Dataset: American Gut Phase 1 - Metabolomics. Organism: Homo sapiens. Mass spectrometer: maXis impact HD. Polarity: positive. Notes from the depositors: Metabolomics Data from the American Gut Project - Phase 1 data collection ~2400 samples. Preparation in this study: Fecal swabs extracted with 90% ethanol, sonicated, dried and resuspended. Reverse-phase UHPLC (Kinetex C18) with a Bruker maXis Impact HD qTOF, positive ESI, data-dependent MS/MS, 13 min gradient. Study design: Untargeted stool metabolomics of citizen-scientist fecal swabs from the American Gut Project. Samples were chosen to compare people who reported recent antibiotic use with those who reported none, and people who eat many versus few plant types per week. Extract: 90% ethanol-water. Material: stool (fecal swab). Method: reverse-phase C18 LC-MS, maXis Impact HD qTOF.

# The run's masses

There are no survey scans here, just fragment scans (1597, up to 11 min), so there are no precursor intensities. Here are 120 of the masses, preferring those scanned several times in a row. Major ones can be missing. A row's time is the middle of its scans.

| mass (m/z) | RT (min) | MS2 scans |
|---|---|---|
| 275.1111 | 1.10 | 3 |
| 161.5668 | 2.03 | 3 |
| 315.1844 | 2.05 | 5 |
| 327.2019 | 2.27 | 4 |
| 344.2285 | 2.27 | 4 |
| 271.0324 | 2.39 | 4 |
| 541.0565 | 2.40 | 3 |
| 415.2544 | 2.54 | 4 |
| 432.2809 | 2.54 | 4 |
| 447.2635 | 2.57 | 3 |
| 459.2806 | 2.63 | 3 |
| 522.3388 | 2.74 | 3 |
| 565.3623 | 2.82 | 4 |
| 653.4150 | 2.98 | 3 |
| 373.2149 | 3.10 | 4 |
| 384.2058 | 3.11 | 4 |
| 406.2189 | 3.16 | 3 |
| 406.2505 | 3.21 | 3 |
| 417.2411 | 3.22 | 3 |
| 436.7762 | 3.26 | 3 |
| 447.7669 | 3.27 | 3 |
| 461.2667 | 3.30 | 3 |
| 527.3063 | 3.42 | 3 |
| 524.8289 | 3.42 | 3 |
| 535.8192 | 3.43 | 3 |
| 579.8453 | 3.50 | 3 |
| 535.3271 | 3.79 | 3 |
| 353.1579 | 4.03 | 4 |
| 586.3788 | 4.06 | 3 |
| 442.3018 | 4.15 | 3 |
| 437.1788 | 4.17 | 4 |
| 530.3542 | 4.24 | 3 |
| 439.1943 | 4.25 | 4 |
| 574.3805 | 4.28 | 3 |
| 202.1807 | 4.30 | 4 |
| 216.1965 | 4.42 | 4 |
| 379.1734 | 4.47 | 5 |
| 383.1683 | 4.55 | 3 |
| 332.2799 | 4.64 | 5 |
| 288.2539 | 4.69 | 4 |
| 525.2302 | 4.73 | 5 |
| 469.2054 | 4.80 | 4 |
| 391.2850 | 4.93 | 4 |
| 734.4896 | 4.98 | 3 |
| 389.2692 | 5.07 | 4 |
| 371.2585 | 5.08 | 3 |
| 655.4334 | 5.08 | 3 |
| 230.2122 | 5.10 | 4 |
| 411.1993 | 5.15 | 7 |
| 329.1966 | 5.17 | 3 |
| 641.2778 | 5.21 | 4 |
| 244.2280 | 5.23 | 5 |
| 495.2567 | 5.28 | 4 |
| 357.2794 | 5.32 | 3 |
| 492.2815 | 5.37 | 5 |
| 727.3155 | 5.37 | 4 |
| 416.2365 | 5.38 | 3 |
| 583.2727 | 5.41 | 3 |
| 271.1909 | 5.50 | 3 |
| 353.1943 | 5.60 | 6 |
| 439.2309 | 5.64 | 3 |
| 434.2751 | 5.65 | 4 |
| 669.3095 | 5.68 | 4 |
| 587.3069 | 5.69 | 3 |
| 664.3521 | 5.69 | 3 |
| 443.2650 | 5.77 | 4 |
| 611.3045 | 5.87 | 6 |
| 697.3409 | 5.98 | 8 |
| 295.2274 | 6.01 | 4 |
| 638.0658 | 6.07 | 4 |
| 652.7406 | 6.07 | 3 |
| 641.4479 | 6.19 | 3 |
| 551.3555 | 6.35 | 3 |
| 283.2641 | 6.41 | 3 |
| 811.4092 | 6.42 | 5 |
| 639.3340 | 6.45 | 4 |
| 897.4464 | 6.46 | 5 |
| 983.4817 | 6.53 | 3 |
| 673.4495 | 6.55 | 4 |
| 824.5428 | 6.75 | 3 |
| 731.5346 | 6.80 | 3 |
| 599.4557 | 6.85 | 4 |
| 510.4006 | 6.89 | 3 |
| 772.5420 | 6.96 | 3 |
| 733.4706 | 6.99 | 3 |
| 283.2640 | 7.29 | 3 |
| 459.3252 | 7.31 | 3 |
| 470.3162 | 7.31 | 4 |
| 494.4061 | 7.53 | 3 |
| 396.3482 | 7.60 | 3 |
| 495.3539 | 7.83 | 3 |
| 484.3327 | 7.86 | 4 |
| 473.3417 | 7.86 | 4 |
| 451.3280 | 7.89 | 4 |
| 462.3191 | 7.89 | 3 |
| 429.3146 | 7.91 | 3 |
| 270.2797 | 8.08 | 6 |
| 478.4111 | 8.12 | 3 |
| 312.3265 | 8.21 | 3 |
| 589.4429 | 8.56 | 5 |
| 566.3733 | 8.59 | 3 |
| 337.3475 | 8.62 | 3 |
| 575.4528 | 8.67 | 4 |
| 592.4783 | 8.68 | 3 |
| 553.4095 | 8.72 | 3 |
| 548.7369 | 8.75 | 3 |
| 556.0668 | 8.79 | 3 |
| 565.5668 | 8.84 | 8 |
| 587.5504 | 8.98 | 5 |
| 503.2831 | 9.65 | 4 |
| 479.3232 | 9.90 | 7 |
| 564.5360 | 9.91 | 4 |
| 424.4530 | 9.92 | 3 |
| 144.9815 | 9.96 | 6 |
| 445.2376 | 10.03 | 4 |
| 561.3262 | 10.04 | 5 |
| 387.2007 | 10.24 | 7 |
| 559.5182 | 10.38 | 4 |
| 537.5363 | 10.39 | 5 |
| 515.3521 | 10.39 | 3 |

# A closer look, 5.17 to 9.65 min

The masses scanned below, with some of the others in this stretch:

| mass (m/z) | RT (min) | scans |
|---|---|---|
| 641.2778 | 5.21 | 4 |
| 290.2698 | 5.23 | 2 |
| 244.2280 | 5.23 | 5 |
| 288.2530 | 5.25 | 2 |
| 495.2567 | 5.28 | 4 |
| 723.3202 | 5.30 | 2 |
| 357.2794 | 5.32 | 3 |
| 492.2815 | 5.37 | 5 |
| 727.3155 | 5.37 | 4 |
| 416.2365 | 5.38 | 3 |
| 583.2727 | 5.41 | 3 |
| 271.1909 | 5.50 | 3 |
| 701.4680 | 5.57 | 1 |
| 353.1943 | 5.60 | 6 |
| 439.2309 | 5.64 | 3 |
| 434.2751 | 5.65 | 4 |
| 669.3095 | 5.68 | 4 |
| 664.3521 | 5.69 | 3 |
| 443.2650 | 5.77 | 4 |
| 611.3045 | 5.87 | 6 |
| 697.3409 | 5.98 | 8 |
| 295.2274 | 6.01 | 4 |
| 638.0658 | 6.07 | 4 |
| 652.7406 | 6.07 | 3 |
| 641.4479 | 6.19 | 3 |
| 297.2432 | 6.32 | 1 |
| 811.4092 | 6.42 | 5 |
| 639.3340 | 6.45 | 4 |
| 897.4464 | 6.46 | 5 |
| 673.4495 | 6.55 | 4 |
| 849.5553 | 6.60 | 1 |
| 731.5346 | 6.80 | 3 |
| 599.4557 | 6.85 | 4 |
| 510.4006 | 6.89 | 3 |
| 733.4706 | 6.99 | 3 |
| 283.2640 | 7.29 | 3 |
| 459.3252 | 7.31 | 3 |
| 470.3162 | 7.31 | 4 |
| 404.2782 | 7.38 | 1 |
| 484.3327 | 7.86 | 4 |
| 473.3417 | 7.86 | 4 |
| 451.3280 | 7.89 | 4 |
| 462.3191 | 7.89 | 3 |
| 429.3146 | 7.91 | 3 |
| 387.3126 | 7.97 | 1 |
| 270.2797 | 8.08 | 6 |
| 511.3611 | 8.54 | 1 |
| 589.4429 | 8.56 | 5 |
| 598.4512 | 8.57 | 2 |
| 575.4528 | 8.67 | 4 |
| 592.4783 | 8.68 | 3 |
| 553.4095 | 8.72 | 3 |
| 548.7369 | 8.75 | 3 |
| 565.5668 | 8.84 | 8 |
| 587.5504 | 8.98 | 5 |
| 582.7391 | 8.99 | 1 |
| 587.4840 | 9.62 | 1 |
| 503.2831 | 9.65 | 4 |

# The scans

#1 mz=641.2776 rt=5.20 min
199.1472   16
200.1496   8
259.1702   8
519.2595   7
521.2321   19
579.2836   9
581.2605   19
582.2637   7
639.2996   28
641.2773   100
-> Best ion formula, uncertain: C29H46NaO14+. This scan alone may not settle the call.
Annotated peaks:
- 641.2773 C29H46NaO14+ (precursor)
- 581.2605 C29H41O12+
- 521.2321 C25H38NaO10+ (loss of C4H8O4)
- 519.2595 C28H39O9+
- 259.1702 C17H23O2+
- 199.1472 C15H19+

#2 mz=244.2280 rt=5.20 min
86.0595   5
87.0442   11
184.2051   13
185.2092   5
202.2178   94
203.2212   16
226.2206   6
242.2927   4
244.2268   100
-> Composition C14H30NO2+; not identified further. This scan alone may not settle the call.

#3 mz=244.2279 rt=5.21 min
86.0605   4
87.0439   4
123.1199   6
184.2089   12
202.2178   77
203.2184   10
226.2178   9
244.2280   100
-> Composition C14H30NO2+; not identified further. This scan alone may not settle the call.

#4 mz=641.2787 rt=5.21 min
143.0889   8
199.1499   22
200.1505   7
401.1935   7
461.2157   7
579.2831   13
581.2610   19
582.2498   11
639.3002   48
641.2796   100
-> Best ion formula, uncertain: C29H46NaO14+. This scan alone may not settle the call.

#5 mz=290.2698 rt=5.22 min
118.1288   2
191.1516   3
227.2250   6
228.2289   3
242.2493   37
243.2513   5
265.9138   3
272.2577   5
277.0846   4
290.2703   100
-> Composition C16H36NO3+; not identified further. This scan alone may not settle the call.

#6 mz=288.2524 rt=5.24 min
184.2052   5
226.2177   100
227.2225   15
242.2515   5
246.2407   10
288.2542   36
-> Composition C16H34NO3+; not identified further. This scan alone may not settle the call.

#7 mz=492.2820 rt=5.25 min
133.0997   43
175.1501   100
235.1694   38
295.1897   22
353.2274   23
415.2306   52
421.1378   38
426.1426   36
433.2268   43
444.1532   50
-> Best ion formula, uncertain: C23H42NO10+. This scan alone may not settle the call. Much of the strong signal is not assigned to this ion.

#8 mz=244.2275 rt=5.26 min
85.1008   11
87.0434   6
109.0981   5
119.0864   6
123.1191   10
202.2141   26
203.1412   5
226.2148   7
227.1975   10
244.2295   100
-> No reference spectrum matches. Formula: undetermined. Small ions: 87.0434 C4H7O2+, 85.1008 C6H13+.

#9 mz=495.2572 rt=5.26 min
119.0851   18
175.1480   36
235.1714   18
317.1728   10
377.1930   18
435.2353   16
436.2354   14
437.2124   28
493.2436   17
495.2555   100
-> Best ion formula, uncertain: C24H40NaO9+. This scan alone may not settle the call.
Annotated peaks:
- 495.2555 C24H40NaO9+ (precursor)
- 437.2124 C21H34NaO8+ (loss of C3H6O)
- 435.2353 C22H36NaO7+ (loss of C2H4O2)
- 317.1728 C17H26NaO4+ (loss of C7H14O5)
- 175.1480 C13H19+
- 119.0851 C9H11+

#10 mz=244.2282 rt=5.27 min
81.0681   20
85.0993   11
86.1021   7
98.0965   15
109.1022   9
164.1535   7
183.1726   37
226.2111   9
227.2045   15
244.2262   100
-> Best ion formula, uncertain: C14H30NO2+.

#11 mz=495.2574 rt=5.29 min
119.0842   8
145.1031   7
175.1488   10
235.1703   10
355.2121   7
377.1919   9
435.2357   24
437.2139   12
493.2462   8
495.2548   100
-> Best ion formula, uncertain: C24H40NaO9+. This scan alone may not settle the call.
Annotated peaks:
- 495.2548 C24H40NaO9+ (precursor)
- 377.1919 C19H30NaO6+ (loss of C5H10O3)
- 355.2121 C19H31O6+ (loss of C5H9NaO3)
- 235.1703 C15H23O2+
- 175.1488 C13H19+

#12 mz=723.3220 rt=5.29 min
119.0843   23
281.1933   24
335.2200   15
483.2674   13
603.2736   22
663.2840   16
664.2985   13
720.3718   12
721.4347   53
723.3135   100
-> Best ion formula, uncertain: C34H52NaO15+. This scan alone may not settle the call.

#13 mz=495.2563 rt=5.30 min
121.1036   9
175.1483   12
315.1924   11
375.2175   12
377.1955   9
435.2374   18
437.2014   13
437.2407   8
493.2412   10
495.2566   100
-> Best ion formula, uncertain: C24H40NaO9+.

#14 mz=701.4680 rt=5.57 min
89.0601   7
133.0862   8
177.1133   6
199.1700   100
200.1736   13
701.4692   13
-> Likely CCCCCCCCCC(=O)OCCOCCOCCOCCOCCOCCOCCOCCOCCOCCOCCOCCO (C34H68O14, [M+H]+). Likely class: Fatty Acyls.
Possible structures for C34H68O14 [M+H]+ (probability):
- CCCCCCCCCC(=O)OCCOCCOCCOCCOCCOCCOCCOCCOCCOCCOCCOCCO, p=0.75
- something else, p=0.25
Annotated peaks:
- 701.4692 C34H69O14+ (precursor)
- 199.1700 C12H23O2+ from *CCOC(=O)CCCCCCCCC
- 89.0601 C4H9O2+ from *CCOCCO

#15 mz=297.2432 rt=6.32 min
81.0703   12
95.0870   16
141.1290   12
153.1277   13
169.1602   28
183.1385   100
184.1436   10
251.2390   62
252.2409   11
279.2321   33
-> Composition C18H33O3+; not identified further. This scan alone may not settle the call.
Annotated peaks:
- 279.2321 C18H31O2+ (loss of H2O)
- 183.1385 C11H19O2+ (loss of C7H14O)
- 153.1277 C10H17O+ (loss of C8H16O2)
- 81.0703 C6H9+

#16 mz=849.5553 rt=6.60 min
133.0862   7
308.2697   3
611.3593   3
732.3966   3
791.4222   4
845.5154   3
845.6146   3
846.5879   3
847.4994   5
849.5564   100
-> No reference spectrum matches. Formula: undetermined.

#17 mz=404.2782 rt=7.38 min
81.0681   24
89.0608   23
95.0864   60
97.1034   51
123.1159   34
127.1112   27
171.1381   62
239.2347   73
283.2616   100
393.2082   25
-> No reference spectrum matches. Formula: undetermined. Small ions: 171.1381 C10H19O2+, 123.1159 C9H15+.

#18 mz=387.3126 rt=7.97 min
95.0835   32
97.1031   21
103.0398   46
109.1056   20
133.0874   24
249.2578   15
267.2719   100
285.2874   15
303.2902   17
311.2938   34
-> Best ion formula, uncertain: C22H43O5+. This scan alone may not settle the call. Much of the strong signal is not assigned to this ion.

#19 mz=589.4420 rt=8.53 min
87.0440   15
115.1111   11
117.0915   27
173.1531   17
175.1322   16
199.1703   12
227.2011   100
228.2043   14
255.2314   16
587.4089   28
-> Best ion formula, uncertain: C36H61O6+. This scan alone may not settle the call.
Annotated peaks:
- 255.2314 C16H31O2+
- 227.2011 C14H27O2+
- 175.1322 C9H19O3+
- 173.1531 C10H21O2+
- 117.0915 C6H13O2+
- 115.1111 C7H15O+
- 87.0440 C4H7O2+

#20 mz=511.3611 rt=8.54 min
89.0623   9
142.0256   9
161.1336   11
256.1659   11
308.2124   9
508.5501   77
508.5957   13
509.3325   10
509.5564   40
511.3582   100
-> Best ion formula, uncertain: C27H52NaO7+. Another ion of the same compound would help confirm this.

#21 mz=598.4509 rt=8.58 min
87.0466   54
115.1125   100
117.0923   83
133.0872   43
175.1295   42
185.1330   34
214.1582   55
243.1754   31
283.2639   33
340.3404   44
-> Best ion formula, uncertain: C30H64NO10+. This scan alone may not settle the call.

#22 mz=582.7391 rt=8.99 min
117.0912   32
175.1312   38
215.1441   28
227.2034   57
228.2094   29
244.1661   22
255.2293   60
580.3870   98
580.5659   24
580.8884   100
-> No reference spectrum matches. Formula: undetermined. Small ions: 117.0912 C6H13O2+.

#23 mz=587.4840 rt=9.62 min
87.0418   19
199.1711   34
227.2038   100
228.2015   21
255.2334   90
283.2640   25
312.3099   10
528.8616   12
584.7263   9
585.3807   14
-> Best ion formula, uncertain: C34H67O7+. This scan alone may not settle the call.

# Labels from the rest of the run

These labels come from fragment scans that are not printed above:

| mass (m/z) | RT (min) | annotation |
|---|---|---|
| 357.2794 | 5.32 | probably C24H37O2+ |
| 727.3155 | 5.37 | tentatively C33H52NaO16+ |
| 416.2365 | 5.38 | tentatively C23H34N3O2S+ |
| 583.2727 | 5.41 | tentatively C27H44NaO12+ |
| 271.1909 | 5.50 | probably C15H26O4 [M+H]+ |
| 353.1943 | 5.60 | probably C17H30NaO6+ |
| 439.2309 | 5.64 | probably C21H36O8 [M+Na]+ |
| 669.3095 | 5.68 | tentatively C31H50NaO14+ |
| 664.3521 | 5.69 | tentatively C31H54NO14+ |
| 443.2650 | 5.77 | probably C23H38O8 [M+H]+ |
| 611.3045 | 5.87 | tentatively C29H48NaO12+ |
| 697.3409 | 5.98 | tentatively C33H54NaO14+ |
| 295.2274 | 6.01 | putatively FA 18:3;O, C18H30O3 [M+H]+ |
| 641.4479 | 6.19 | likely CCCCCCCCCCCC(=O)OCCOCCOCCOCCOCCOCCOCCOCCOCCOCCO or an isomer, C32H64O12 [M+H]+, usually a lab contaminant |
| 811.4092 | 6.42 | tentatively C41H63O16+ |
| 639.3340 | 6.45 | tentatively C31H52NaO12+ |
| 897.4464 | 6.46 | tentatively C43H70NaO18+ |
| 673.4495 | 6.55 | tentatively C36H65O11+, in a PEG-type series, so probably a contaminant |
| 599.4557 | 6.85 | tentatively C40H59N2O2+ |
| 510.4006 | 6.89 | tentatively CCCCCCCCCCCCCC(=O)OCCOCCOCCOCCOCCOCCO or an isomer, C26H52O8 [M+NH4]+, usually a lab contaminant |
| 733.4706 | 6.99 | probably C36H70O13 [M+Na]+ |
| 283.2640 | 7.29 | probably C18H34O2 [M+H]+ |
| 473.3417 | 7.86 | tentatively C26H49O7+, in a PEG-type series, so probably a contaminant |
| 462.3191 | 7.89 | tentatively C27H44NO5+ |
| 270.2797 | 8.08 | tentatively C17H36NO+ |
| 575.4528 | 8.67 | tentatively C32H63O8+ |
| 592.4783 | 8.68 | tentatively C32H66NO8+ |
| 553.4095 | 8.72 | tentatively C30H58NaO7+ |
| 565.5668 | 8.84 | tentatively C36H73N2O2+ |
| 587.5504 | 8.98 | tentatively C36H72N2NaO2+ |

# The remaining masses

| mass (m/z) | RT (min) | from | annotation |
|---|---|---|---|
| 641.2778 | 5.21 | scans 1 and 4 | tentatively C29H46NaO14+ |
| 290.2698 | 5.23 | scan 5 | probably C16H36NO3+ |
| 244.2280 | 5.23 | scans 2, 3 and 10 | probably C14H30NO2+ |
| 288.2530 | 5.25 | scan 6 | probably C16H34NO3+ |
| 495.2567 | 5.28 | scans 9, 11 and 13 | tentatively C24H40NaO9+ |
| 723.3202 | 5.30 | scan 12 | tentatively C34H52NaO15+ |
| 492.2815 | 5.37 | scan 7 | tentatively C23H42NO10+ (the spectrum may be mixed) |
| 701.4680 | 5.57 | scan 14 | likely CCCCCCCCCC(=O)OCCOCCOCCOCCOCCOCCOCCOCCOCCOCCOCCOCCO, C34H68O14 [M+H]+, usually a lab contaminant |
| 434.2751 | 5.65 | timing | probably [M+NH4]+ of the molecule that gives 439.2309 (C21H36O8) |
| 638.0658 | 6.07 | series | probably a PEG-type polymer or detergent, one of a series 44.026 Da apart in neutral mass |
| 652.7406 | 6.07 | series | probably a PEG-type polymer or detergent, one of a series 44.026 Da apart in neutral mass |
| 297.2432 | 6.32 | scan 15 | probably C18H33O3+ |
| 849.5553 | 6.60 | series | probably a PEG-type polymer or detergent, one of a series 44.026 Da apart in neutral mass |
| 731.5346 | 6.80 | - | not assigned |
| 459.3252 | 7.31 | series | probably a PEG-type polymer or detergent, one of a series 44.026 Da apart in neutral mass |
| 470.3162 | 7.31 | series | probably a PEG-type polymer or detergent, one of a series 44.026 Da apart in neutral mass |
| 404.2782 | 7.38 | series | probably a PEG-type polymer or detergent, one of a series 44.026 Da apart in neutral mass |
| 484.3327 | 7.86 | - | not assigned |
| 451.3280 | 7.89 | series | probably a PEG-type polymer or detergent, one of a series 44.026 Da apart in neutral mass |
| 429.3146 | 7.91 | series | probably a PEG-type polymer or detergent, one of a series 44.026 Da apart in neutral mass |
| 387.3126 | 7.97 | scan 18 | tentatively C22H43O5+ (the spectrum may be mixed) |
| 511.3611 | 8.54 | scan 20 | tentatively C27H52NaO7+ |
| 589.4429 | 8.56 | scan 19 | tentatively C36H61O6+ |
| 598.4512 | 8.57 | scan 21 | tentatively C30H64NO10+ |
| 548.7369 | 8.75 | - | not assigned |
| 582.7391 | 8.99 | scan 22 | not assigned |
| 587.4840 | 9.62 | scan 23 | tentatively C34H67O7+ |
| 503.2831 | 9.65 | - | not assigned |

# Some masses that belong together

- At 5.64 min, 2 masses probably come from one molecule, C21H36O8: 439.2309 [M+Na]+ and 434.2751 [M+NH4]+.